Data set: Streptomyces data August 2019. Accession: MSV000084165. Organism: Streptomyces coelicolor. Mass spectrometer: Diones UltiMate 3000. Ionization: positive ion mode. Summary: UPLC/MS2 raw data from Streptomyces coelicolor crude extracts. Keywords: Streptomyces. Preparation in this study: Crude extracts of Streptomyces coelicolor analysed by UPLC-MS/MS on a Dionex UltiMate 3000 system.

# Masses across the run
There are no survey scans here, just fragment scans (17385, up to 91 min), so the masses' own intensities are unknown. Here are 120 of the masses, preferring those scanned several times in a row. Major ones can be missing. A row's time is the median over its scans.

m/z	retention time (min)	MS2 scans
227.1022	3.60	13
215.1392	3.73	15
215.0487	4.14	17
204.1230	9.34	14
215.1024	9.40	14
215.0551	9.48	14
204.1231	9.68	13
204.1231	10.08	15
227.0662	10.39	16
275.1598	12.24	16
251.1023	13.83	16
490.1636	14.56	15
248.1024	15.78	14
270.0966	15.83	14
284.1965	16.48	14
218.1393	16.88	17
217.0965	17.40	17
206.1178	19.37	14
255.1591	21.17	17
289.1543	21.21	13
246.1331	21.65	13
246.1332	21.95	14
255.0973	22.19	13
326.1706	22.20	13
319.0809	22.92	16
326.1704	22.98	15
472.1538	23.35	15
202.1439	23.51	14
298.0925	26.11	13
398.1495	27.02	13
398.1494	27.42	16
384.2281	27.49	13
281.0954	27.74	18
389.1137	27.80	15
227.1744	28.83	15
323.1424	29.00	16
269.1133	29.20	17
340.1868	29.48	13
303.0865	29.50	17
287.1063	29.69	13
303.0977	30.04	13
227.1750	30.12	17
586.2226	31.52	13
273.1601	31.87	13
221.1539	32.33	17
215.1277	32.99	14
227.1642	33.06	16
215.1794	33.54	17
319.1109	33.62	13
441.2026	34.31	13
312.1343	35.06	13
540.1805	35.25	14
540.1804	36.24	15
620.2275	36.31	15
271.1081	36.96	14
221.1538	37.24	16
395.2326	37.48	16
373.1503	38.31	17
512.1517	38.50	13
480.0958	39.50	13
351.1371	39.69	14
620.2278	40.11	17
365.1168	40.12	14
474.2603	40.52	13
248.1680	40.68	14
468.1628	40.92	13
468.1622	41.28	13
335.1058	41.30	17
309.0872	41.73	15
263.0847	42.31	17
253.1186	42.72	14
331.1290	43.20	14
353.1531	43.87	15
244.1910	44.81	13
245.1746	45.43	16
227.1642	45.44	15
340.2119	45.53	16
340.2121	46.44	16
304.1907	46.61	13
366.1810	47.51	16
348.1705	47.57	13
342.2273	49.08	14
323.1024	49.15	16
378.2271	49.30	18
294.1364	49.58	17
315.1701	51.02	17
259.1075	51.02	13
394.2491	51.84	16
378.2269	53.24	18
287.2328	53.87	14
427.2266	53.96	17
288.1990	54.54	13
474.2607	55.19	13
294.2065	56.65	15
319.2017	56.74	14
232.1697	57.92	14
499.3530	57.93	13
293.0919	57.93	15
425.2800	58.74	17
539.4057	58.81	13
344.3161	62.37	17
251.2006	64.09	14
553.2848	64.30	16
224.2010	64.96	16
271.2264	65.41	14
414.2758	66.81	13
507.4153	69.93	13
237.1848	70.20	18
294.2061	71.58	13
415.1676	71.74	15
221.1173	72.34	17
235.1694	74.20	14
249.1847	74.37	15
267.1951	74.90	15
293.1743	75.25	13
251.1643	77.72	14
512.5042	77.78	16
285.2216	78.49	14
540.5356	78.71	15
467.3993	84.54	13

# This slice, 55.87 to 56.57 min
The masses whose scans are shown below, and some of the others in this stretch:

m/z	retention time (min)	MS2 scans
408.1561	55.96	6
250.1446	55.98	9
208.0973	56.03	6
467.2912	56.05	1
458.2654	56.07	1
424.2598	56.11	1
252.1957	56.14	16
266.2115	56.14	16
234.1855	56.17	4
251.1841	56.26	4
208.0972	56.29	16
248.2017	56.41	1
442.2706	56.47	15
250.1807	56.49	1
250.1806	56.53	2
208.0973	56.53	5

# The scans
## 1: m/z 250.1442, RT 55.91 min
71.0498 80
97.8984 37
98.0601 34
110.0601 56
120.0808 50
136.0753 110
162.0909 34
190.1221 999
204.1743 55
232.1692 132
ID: Composition C14H20NO3+; not identified further.
Peak formulas, by exact mass:
- 71.0498: C4H7O+ (loss of C10H13NO2)
- 110.0601: C6H8NO+ (loss of C8H12O2)
- 120.0808: C8H10N+ (loss of C6H10O3)
- 136.0753: C8H10NO+ (loss of C6H10O2)
- 190.1221: C12H16NO+ (loss of C2H4O2)

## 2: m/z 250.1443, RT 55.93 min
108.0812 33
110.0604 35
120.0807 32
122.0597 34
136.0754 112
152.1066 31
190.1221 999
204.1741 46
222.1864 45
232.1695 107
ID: Composition C14H20NO3+; not identified further.
Peak formulas, by exact mass:
- 136.0754: C8H10NO+ (loss of C6H10O2)
- 190.1221: C12H16NO+ (loss of C2H4O2)

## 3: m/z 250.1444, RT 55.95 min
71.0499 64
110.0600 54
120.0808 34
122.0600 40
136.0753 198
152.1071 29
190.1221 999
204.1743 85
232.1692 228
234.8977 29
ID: Composition C14H20NO3+; not identified further.
Peak formulas, by exact mass:
- 71.0499: C4H7O+ (loss of C10H13NO2)
- 110.0600: C6H8NO+ (loss of C8H12O2)
- 122.0600: C7H8NO+ (loss of C7H12O2)
- 136.0753: C8H10NO+ (loss of C6H10O2)
- 190.1221: C12H16NO+ (loss of C2H4O2)

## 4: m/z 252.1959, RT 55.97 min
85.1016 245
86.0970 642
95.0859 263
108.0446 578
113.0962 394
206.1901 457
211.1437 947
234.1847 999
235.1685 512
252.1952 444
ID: Composition C15H26NO2+; not identified further.
Peak formulas, by exact mass:
- 85.1016: C6H13+ (loss of C9H13NO2)
- 86.0970: C5H12N+ (loss of C10H14O2)
- 95.0859: C7H11+ (loss of C8H15NO2)
- 108.0446: C6H6NO+ (loss of C9H20O)
- 113.0962: C7H13O+ (loss of C8H13NO)
- 206.1901: C14H24N+ (loss of CH2O2)
- 234.1847: C15H24NO+ (loss of H2O)
- 235.1685: C15H23O2+ (loss of NH3)
- 252.1952: precursor

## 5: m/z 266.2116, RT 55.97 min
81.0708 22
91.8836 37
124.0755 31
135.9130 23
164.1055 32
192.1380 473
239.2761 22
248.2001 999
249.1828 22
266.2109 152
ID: Likely formula C16H27NO2 ([M+H]+, ion C16H28NO2+).
Peak formulas, by exact mass:
- 192.1380: C12H18NO+ (loss of C4H10O)
- 248.2001: C16H26NO+ (loss of H2O)
- 266.2109: precursor

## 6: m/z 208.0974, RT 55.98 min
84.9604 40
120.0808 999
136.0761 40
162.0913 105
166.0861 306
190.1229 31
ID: [M+H]+ of C11H13NO3; best candidate, uncertain: N-acetylphenylalanine, CC(=O)NC(Cc1ccccc1)C(=O)O.
Structure candidates for C11H13NO3 [M+H]+, most likely first:
- N-acetylphenylalanine, CC(=O)NC(Cc1ccccc1)C(=O)O, p=61%
- something else, p=39%
Peak formulas, by exact mass:
- 120.0808: C8H10N+ (loss of C3H4O3)
- 136.0761: C8H10NO+ (loss of C3H4O2)
- 162.0913: C10H12NO+ (loss of CH2O2)
- 166.0861: C9H12NO2+ (loss of C2H2O)

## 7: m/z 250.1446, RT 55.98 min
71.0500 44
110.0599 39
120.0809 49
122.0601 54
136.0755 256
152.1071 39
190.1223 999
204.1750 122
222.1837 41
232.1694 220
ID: Composition C14H20NO3+; not identified further.
Peak formulas, by exact mass:
- 71.0500: C4H7O+ (loss of C10H13NO2)
- 120.0809: C8H10N+ (loss of C6H10O3)
- 122.0601: C7H8NO+ (loss of C7H12O2)
- 136.0755: C8H10NO+ (loss of C6H10O2)
- 190.1223: C12H16NO+ (loss of C2H4O2)

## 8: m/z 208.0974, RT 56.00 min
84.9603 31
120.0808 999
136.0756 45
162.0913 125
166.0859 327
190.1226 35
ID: [M+H]+ of C11H13NO3; best candidate, uncertain: N-acetylphenylalanine, CC(=O)NC(Cc1ccccc1)C(=O)O. Likely class: Carboxylic acids and derivatives.
Structure candidates for C11H13NO3 [M+H]+, most likely first:
- N-acetylphenylalanine, CC(=O)NC(Cc1ccccc1)C(=O)O, p=61%
- something else, p=39%
Peak formulas, by exact mass:
- 120.0808: C8H10N+ (loss of C3H4O3)
- 136.0756: C8H10NO+ (loss of C3H4O2)
- 162.0913: C10H12NO+ (loss of CH2O2)
- 166.0859: C9H12NO2+ (loss of C2H2O)

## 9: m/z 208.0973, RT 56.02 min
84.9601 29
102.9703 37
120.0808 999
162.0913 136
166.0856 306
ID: [M+H]+ of C11H13NO3; best candidate, uncertain: N-acetylphenylalanine, CC(=O)NC(Cc1ccccc1)C(=O)O.
Structure candidates for C11H13NO3 [M+H]+, most likely first:
- N-acetylphenylalanine, CC(=O)NC(Cc1ccccc1)C(=O)O, p=61%
- something else, p=39%
Peak formulas, by exact mass:
- 120.0808: C8H10N+ (loss of C3H4O3)
- 162.0913: C10H12NO+ (loss of CH2O2)
- 166.0856: C9H12NO2+ (loss of C2H2O)

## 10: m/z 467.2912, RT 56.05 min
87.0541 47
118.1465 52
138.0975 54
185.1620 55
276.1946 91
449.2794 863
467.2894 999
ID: Ion formula probably C28H39N2O4+.
Peak formulas, by exact mass:
- 87.0541: C3H7N2O+
- 276.1946: C17H26NO2+ (loss of C11H13NO2)
- 449.2794: C28H37N2O3+ (loss of H2O)
- 467.2894: precursor

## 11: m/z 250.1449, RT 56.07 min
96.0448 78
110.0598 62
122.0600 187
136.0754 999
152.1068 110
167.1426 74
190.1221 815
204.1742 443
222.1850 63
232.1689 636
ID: Composition C14H20NO3+; not identified further.
Peak formulas, by exact mass:
- 96.0448: C5H6NO+ (loss of C9H14O2)
- 110.0598: C6H8NO+ (loss of C8H12O2)
- 122.0600: C7H8NO+ (loss of C7H12O2)
- 136.0754: C8H10NO+ (loss of C6H10O2)
- 152.1068: C9H14NO+ (loss of C5H6O2)
- 167.1426: C11H19O+ (loss of C3HNO2)
- 190.1221: C12H16NO+ (loss of C2H4O2)

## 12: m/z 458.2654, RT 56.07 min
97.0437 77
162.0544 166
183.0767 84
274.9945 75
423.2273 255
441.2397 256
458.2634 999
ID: [M+NH4]+ of C25H32N2O5; best candidate, uncertain: Ifetroban, CCCCCNC(=O)c1coc(C2C3CCC(O3)C2Cc2ccccc2CCC(=O)O)n1.
Structure candidates for C25H32N2O5 [M+NH4]+, most likely first:
- Ifetroban, CCCCCNC(=O)c1coc(C2C3CCC(O3)C2Cc2ccccc2CCC(=O)O)n1, p=52%
- something else, p=48%
Peak formulas, by exact mass:
- 162.0544: C9H8NO2+
- 183.0767: C8H11N2O3+
- 423.2273: C25H31N2O4+ (loss of H2O + NH3)
- 441.2397: C25H33N2O5+ (loss of NH3)
- 458.2634: precursor

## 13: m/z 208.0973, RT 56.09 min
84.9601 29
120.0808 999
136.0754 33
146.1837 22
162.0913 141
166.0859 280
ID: [M+H]+ of C11H13NO3; best candidate, uncertain: N-acetylphenylalanine, CC(=O)NC(Cc1ccccc1)C(=O)O. Likely class: Carboxylic acids and derivatives.
Structure candidates for C11H13NO3 [M+H]+, most likely first:
- N-acetylphenylalanine, CC(=O)NC(Cc1ccccc1)C(=O)O, p=61%
- something else, p=39%
Peak formulas, by exact mass:
- 120.0808: C8H10N+ (loss of C3H4O3)
- 162.0913: C10H12NO+ (loss of CH2O2)
- 166.0859: C9H12NO2+ (loss of C2H2O)

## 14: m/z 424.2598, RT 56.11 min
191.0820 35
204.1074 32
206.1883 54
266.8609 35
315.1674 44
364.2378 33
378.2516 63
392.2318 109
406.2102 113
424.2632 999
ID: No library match. No confident formula. Precursor loses CH4O to 392.2318, CH2O2 to 378.2516, C2H4O2 to 364.2378.

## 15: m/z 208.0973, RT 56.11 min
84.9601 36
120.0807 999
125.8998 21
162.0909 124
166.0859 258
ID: [M+H]+ of C11H13NO3; best candidate, uncertain: N-acetylphenylalanine, CC(=O)NC(Cc1ccccc1)C(=O)O. Likely class: Carboxylic acids and derivatives.
Structure candidates for C11H13NO3 [M+H]+, most likely first:
- N-acetylphenylalanine, CC(=O)NC(Cc1ccccc1)C(=O)O, p=61%
- something else, p=39%
Peak formulas, by exact mass:
- 120.0807: C8H10N+ (loss of C3H4O3)
- 162.0909: C10H12NO+ (loss of CH2O2)
- 166.0859: C9H12NO2+ (loss of C2H2O)

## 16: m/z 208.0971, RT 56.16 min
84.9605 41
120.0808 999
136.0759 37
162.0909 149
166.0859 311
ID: [M+H]+ of C11H13NO3; best candidate, uncertain: N-acetylphenylalanine, CC(=O)NC(Cc1ccccc1)C(=O)O.
Structure candidates for C11H13NO3 [M+H]+, most likely first:
- N-acetylphenylalanine, CC(=O)NC(Cc1ccccc1)C(=O)O, p=61%
- something else, p=39%
Peak formulas, by exact mass:
- 120.0808: C8H10N+ (loss of C3H4O3)
- 162.0909: C10H12NO+ (loss of CH2O2)
- 166.0859: C9H12NO2+ (loss of C2H2O)

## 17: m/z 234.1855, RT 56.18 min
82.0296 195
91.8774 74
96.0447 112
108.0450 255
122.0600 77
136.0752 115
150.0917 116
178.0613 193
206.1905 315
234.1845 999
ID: Composition C15H24NO+; not identified further.
Peak formulas, by exact mass:
- 82.0296: C4H4NO+ (loss of C11H20)
- 96.0447: C5H6NO+ (loss of C10H18)
- 108.0450: C6H6NO+ (loss of C9H18)
- 122.0600: C7H8NO+ (loss of C8H16)
- 136.0752: C8H10NO+ (loss of C7H14)
- 150.0917: C9H12NO+ (loss of C6H12)
- 206.1905: C14H24N+ (loss of CO)
- 234.1845: precursor

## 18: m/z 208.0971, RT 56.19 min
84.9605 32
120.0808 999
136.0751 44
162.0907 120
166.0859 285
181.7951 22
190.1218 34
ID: [M+H]+ of C11H13NO3; best candidate, uncertain: N-acetylphenylalanine, CC(=O)NC(Cc1ccccc1)C(=O)O.
Structure candidates for C11H13NO3 [M+H]+, most likely first:
- N-acetylphenylalanine, CC(=O)NC(Cc1ccccc1)C(=O)O, p=61%
- something else, p=39%
Peak formulas, by exact mass:
- 120.0808: C8H10N+ (loss of C3H4O3)
- 136.0751: C8H10NO+ (loss of C3H4O2)
- 162.0907: C10H12NO+ (loss of CH2O2)
- 166.0859: C9H12NO2+ (loss of C2H2O)

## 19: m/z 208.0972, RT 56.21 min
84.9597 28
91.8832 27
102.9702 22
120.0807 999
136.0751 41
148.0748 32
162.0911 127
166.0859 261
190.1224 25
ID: [M+H]+ of C11H13NO3; best candidate, uncertain: N-acetylphenylalanine, CC(=O)NC(Cc1ccccc1)C(=O)O.
Structure candidates for C11H13NO3 [M+H]+, most likely first:
- N-acetylphenylalanine, CC(=O)NC(Cc1ccccc1)C(=O)O, p=61%
- something else, p=39%
Peak formulas, by exact mass:
- 120.0807: C8H10N+ (loss of C3H4O3)
- 136.0751: C8H10NO+ (loss of C3H4O2)
- 162.0911: C10H12NO+ (loss of CH2O2)
- 166.0859: C9H12NO2+ (loss of C2H2O)

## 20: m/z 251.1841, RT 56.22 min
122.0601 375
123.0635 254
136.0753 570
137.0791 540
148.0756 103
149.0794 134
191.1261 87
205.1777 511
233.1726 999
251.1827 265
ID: Composition C15H24NO2+; not identified further. What was isolated is the M+1 isotope of that ion.

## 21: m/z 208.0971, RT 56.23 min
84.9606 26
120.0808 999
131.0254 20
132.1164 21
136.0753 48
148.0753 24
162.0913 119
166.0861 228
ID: [M+H]+ of C11H13NO3; best candidate, uncertain: N-acetylphenylalanine, CC(=O)NC(Cc1ccccc1)C(=O)O.
Structure candidates for C11H13NO3 [M+H]+, most likely first:
- N-acetylphenylalanine, CC(=O)NC(Cc1ccccc1)C(=O)O, p=61%
- something else, p=39%
Peak formulas, by exact mass:
- 120.0808: C8H10N+ (loss of C3H4O3)
- 136.0753: C8H10NO+ (loss of C3H4O2)
- 162.0913: C10H12NO+ (loss of CH2O2)
- 166.0861: C9H12NO2+ (loss of C2H2O)

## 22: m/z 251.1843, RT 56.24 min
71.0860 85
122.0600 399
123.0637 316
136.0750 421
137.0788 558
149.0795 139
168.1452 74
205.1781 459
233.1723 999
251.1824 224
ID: Composition C15H24NO2+; not identified further. What was isolated is the M+1 isotope of that ion.

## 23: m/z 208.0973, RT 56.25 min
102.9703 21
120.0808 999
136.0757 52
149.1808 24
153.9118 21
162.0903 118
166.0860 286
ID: [M+H]+ of C11H13NO3; best candidate, uncertain: N-acetylphenylalanine, CC(=O)NC(Cc1ccccc1)C(=O)O.
Structure candidates for C11H13NO3 [M+H]+, most likely first:
- N-acetylphenylalanine, CC(=O)NC(Cc1ccccc1)C(=O)O, p=61%
- something else, p=39%
Peak formulas, by exact mass:
- 120.0808: C8H10N+ (loss of C3H4O3)
- 136.0757: C8H10NO+ (loss of C3H4O2)
- 162.0903: C10H12NO+ (loss of CH2O2)
- 166.0860: C9H12NO2+ (loss of C2H2O)

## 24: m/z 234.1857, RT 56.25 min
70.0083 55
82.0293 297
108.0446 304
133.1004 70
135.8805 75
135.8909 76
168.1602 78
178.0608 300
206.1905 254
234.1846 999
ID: Ion formula probably C15H24NO+.
Peak formulas, by exact mass:
- 82.0293: C4H4NO+ (loss of C11H20)
- 108.0446: C6H6NO+ (loss of C9H18)
- 133.1004: C10H13+ (loss of C5H11NO)
- 206.1905: C14H24N+ (loss of CO)
- 234.1846: precursor

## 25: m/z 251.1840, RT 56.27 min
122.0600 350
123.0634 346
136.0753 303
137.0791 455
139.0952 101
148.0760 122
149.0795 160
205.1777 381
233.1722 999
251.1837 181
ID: Composition C15H24NO2+; not identified further. What was isolated is the M+1 isotope of that ion.

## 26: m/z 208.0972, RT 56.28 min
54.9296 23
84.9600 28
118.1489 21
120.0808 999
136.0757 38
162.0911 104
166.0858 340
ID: [M+H]+ of C11H13NO3; best candidate, uncertain: N-acetylphenylalanine, CC(=O)NC(Cc1ccccc1)C(=O)O.
Structure candidates for C11H13NO3 [M+H]+, most likely first:
- N-acetylphenylalanine, CC(=O)NC(Cc1ccccc1)C(=O)O, p=61%
- something else, p=39%
Peak formulas, by exact mass:
- 120.0808: C8H10N+ (loss of C3H4O3)
- 162.0911: C10H12NO+ (loss of CH2O2)
- 166.0858: C9H12NO2+ (loss of C2H2O)

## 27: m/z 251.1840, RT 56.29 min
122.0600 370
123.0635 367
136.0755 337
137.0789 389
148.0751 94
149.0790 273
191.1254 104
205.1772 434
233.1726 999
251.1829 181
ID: Composition C15H24NO2+; not identified further. What was isolated is the M+1 isotope of that ion.

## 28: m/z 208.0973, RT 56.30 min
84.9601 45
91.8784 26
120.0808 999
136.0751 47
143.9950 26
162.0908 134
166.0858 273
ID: [M+H]+ of C11H13NO3; best candidate, uncertain: N-acetylphenylalanine, CC(=O)NC(Cc1ccccc1)C(=O)O. Likely class: Carboxylic acids and derivatives.
Structure candidates for C11H13NO3 [M+H]+, most likely first:
- N-acetylphenylalanine, CC(=O)NC(Cc1ccccc1)C(=O)O, p=61%
- something else, p=39%
Peak formulas, by exact mass:
- 120.0808: C8H10N+ (loss of C3H4O3)
- 136.0751: C8H10NO+ (loss of C3H4O2)
- 162.0908: C10H12NO+ (loss of CH2O2)
- 166.0858: C9H12NO2+ (loss of C2H2O)

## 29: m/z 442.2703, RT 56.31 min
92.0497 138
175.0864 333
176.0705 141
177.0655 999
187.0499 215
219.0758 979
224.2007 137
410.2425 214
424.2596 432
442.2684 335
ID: Ion formula probably C25H36N3O4+.
Peak formulas, by exact mass:
- 92.0497: C6H6N+
- 175.0864: C10H11N2O+
- 176.0705: C10H10NO2+
- 177.0655: C9H9N2O2+
- 187.0499: C10H7N2O2+
- 219.0758: C11H11N2O3+
- 224.2007: C14H26NO+
- 410.2425: C24H32N3O3+ (loss of CH4O)
- 424.2596: C25H34N3O3+ (loss of H2O)
- 442.2684: precursor

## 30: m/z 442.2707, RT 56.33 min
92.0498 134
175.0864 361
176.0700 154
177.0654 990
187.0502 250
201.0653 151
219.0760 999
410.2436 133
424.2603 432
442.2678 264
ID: Ion formula probably C25H36N3O4+.
Peak formulas, by exact mass:
- 92.0498: C6H6N+
- 175.0864: C10H11N2O+
- 176.0700: C10H10NO2+
- 177.0654: C9H9N2O2+
- 187.0502: C10H7N2O2+
- 201.0653: C11H9N2O2+
- 219.0760: C11H11N2O3+
- 410.2436: C24H32N3O3+ (loss of CH4O)
- 424.2603: C25H34N3O3+ (loss of H2O)
- 442.2678: precursor

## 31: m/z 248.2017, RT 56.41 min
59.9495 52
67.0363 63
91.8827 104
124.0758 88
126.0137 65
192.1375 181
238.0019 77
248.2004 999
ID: Ion formula probably C16H26NO+.

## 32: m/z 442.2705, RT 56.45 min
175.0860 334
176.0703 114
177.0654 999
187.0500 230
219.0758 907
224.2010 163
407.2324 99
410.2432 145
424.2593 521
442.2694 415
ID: Ion formula probably C25H36N3O4+.
Peak formulas, by exact mass:
- 175.0860: C10H11N2O+
- 176.0703: C10H10NO2+
- 177.0654: C9H9N2O2+
- 187.0500: C10H7N2O2+
- 219.0758: C11H11N2O3+
- 224.2010: C14H26NO+
- 407.2324: C25H31N2O3+ (loss of H2O + NH3)
- 410.2432: C24H32N3O3+ (loss of CH4O)
- 424.2593: C25H34N3O3+ (loss of H2O)
- 442.2694: precursor

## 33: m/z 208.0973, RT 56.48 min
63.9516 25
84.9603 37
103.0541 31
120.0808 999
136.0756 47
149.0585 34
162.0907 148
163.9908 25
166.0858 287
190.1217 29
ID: C11H13NO3, seen as [M+H]+. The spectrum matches N-acetylphenylalanine, CC(=O)NC(Cc1ccccc1)C(=O)O (MSI level 2).
Peak formulas, by exact mass:
- 103.0541: C8H7+ (loss of C3H7NO3)
- 120.0808: C8H10N+ phenylalanine immonium
- 149.0585: C9H9O2+ (loss of C2H5NO)
- 162.0907: C10H12NO+ (loss of CH2O2)
- 166.0858: C9H12NO2+ (loss of C2H2O)

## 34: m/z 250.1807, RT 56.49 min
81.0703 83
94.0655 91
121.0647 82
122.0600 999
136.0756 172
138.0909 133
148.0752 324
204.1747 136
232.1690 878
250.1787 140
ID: Likely formula C15H23NO2 ([M+H]+, ion C15H24NO2+).
Peak formulas, by exact mass:
- 81.0703: C6H9+ (loss of C9H15NO2)
- 94.0655: C6H8N+ (loss of C9H16O2)
- 121.0647: C8H9O+ (loss of C7H15NO)
- 122.0600: C7H8NO+ (loss of C8H16O)
- 136.0756: C8H10NO+ (loss of C7H14O)
- 138.0909: C8H12NO+ (loss of C7H12O)
- 148.0752: C9H10NO+ (loss of C6H14O)
- 204.1747: C14H22N+ (loss of CH2O2)
- 232.1690: C15H22NO+ (loss of H2O)
- 250.1787: precursor

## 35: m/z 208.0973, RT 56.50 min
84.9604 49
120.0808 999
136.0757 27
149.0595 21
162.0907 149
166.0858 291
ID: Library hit: N-acetylphenylalanine; C11H13NO3; [M+H]+; CC(=O)NC(Cc1ccccc1)C(=O)O.
Peak formulas, by exact mass:
- 120.0808: C8H10N+ phenylalanine immonium
- 149.0595: C9H9O2+ (loss of C2H5NO)
- 162.0907: C10H12NO+ (loss of CH2O2)
- 166.0858: C9H12NO2+ (loss of C2H2O)

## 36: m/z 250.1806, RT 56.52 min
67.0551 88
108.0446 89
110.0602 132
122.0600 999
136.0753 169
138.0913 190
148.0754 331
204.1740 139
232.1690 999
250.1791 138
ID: Likely formula C15H23NO2 ([M+H]+, ion C15H24NO2+).
Peak formulas, by exact mass:
- 67.0551: C5H7+ (loss of C10H17NO2)
- 108.0446: C6H6NO+ (loss of C9H18O)
- 110.0602: C6H8NO+ (loss of C9H16O)
- 122.0600: C7H8NO+ (loss of C8H16O)
- 136.0753: C8H10NO+ (loss of C7H14O)
- 138.0913: C8H12NO+ (loss of C7H12O)
- 148.0754: C9H10NO+ (loss of C6H14O)
- 204.1740: C14H22N+ (loss of CH2O2)
- 232.1690: C15H22NO+ (loss of H2O)
- 250.1791: precursor

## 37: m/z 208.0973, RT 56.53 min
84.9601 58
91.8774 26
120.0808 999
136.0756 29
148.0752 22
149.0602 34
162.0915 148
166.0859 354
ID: Level 2: N-acetylphenylalanine | C11H13NO3 | [M+H]+ | CC(=O)NC(Cc1ccccc1)C(=O)O.
Peak formulas, by exact mass:
- 120.0808: C8H10N+ phenylalanine immonium
- 149.0602: C9H9O2+ (loss of C2H5NO)
- 162.0915: C10H12NO+ (loss of CH2O2)
- 166.0859: C9H12NO2+ (loss of C2H2O)

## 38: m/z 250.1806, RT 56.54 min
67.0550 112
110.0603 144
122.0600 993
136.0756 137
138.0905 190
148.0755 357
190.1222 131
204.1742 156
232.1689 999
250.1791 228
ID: Likely formula C15H23NO2 ([M+H]+, ion C15H24NO2+).
Peak formulas, by exact mass:
- 67.0550: C5H7+ (loss of C10H17NO2)
- 110.0603: C6H8NO+ (loss of C9H16O)
- 122.0600: C7H8NO+ (loss of C8H16O)
- 136.0756: C8H10NO+ (loss of C7H14O)
- 138.0905: C8H12NO+ (loss of C7H12O)
- 148.0755: C9H10NO+ (loss of C6H14O)
- 190.1222: C12H16NO+ (loss of C3H8O)
- 204.1742: C14H22N+ (loss of CH2O2)
- 232.1689: C15H22NO+ (loss of H2O)
- 250.1791: precursor

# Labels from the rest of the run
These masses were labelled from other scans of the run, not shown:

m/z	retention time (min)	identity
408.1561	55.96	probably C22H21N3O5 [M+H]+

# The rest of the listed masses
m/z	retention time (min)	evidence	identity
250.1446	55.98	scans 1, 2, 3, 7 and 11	C14H20NO3+
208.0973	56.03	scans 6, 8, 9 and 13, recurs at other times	tentatively N-acetylphenylalanine, C11H13NO3 [M+H]+ (perhaps background, or a peak's tail)
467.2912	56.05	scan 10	tentatively C28H39N2O4+
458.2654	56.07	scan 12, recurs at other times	tentatively Ifetroban, C25H32N2O5 [M+NH4]+ (perhaps background, or a peak's tail)
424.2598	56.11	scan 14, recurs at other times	unassigned (perhaps background, or a peak's tail)
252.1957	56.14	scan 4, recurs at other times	C15H26NO2+ (perhaps background, or a peak's tail)
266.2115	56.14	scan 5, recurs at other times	probably C16H27NO2 [M+H]+ (perhaps background, or a peak's tail)
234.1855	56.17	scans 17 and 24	C15H24NO+
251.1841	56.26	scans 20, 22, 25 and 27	perhaps an isotope peak of C15H24NO2+
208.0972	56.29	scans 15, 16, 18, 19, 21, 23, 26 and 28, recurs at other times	tentatively N-acetylphenylalanine, C11H13NO3 [M+H]+ (perhaps background, or a peak's tail)
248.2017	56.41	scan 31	tentatively C16H26NO+
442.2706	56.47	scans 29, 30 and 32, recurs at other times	tentatively C25H36N3O4+ (perhaps background, or a peak's tail)
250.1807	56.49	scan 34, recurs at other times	probably C15H23NO2 [M+H]+ (perhaps background, or a peak's tail)
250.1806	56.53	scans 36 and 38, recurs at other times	probably C15H23NO2 [M+H]+ (perhaps background, or a peak's tail)
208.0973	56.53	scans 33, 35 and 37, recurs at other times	putatively N-acetylphenylalanine, C11H13NO3 [M+H]+ (perhaps background, or a peak's tail)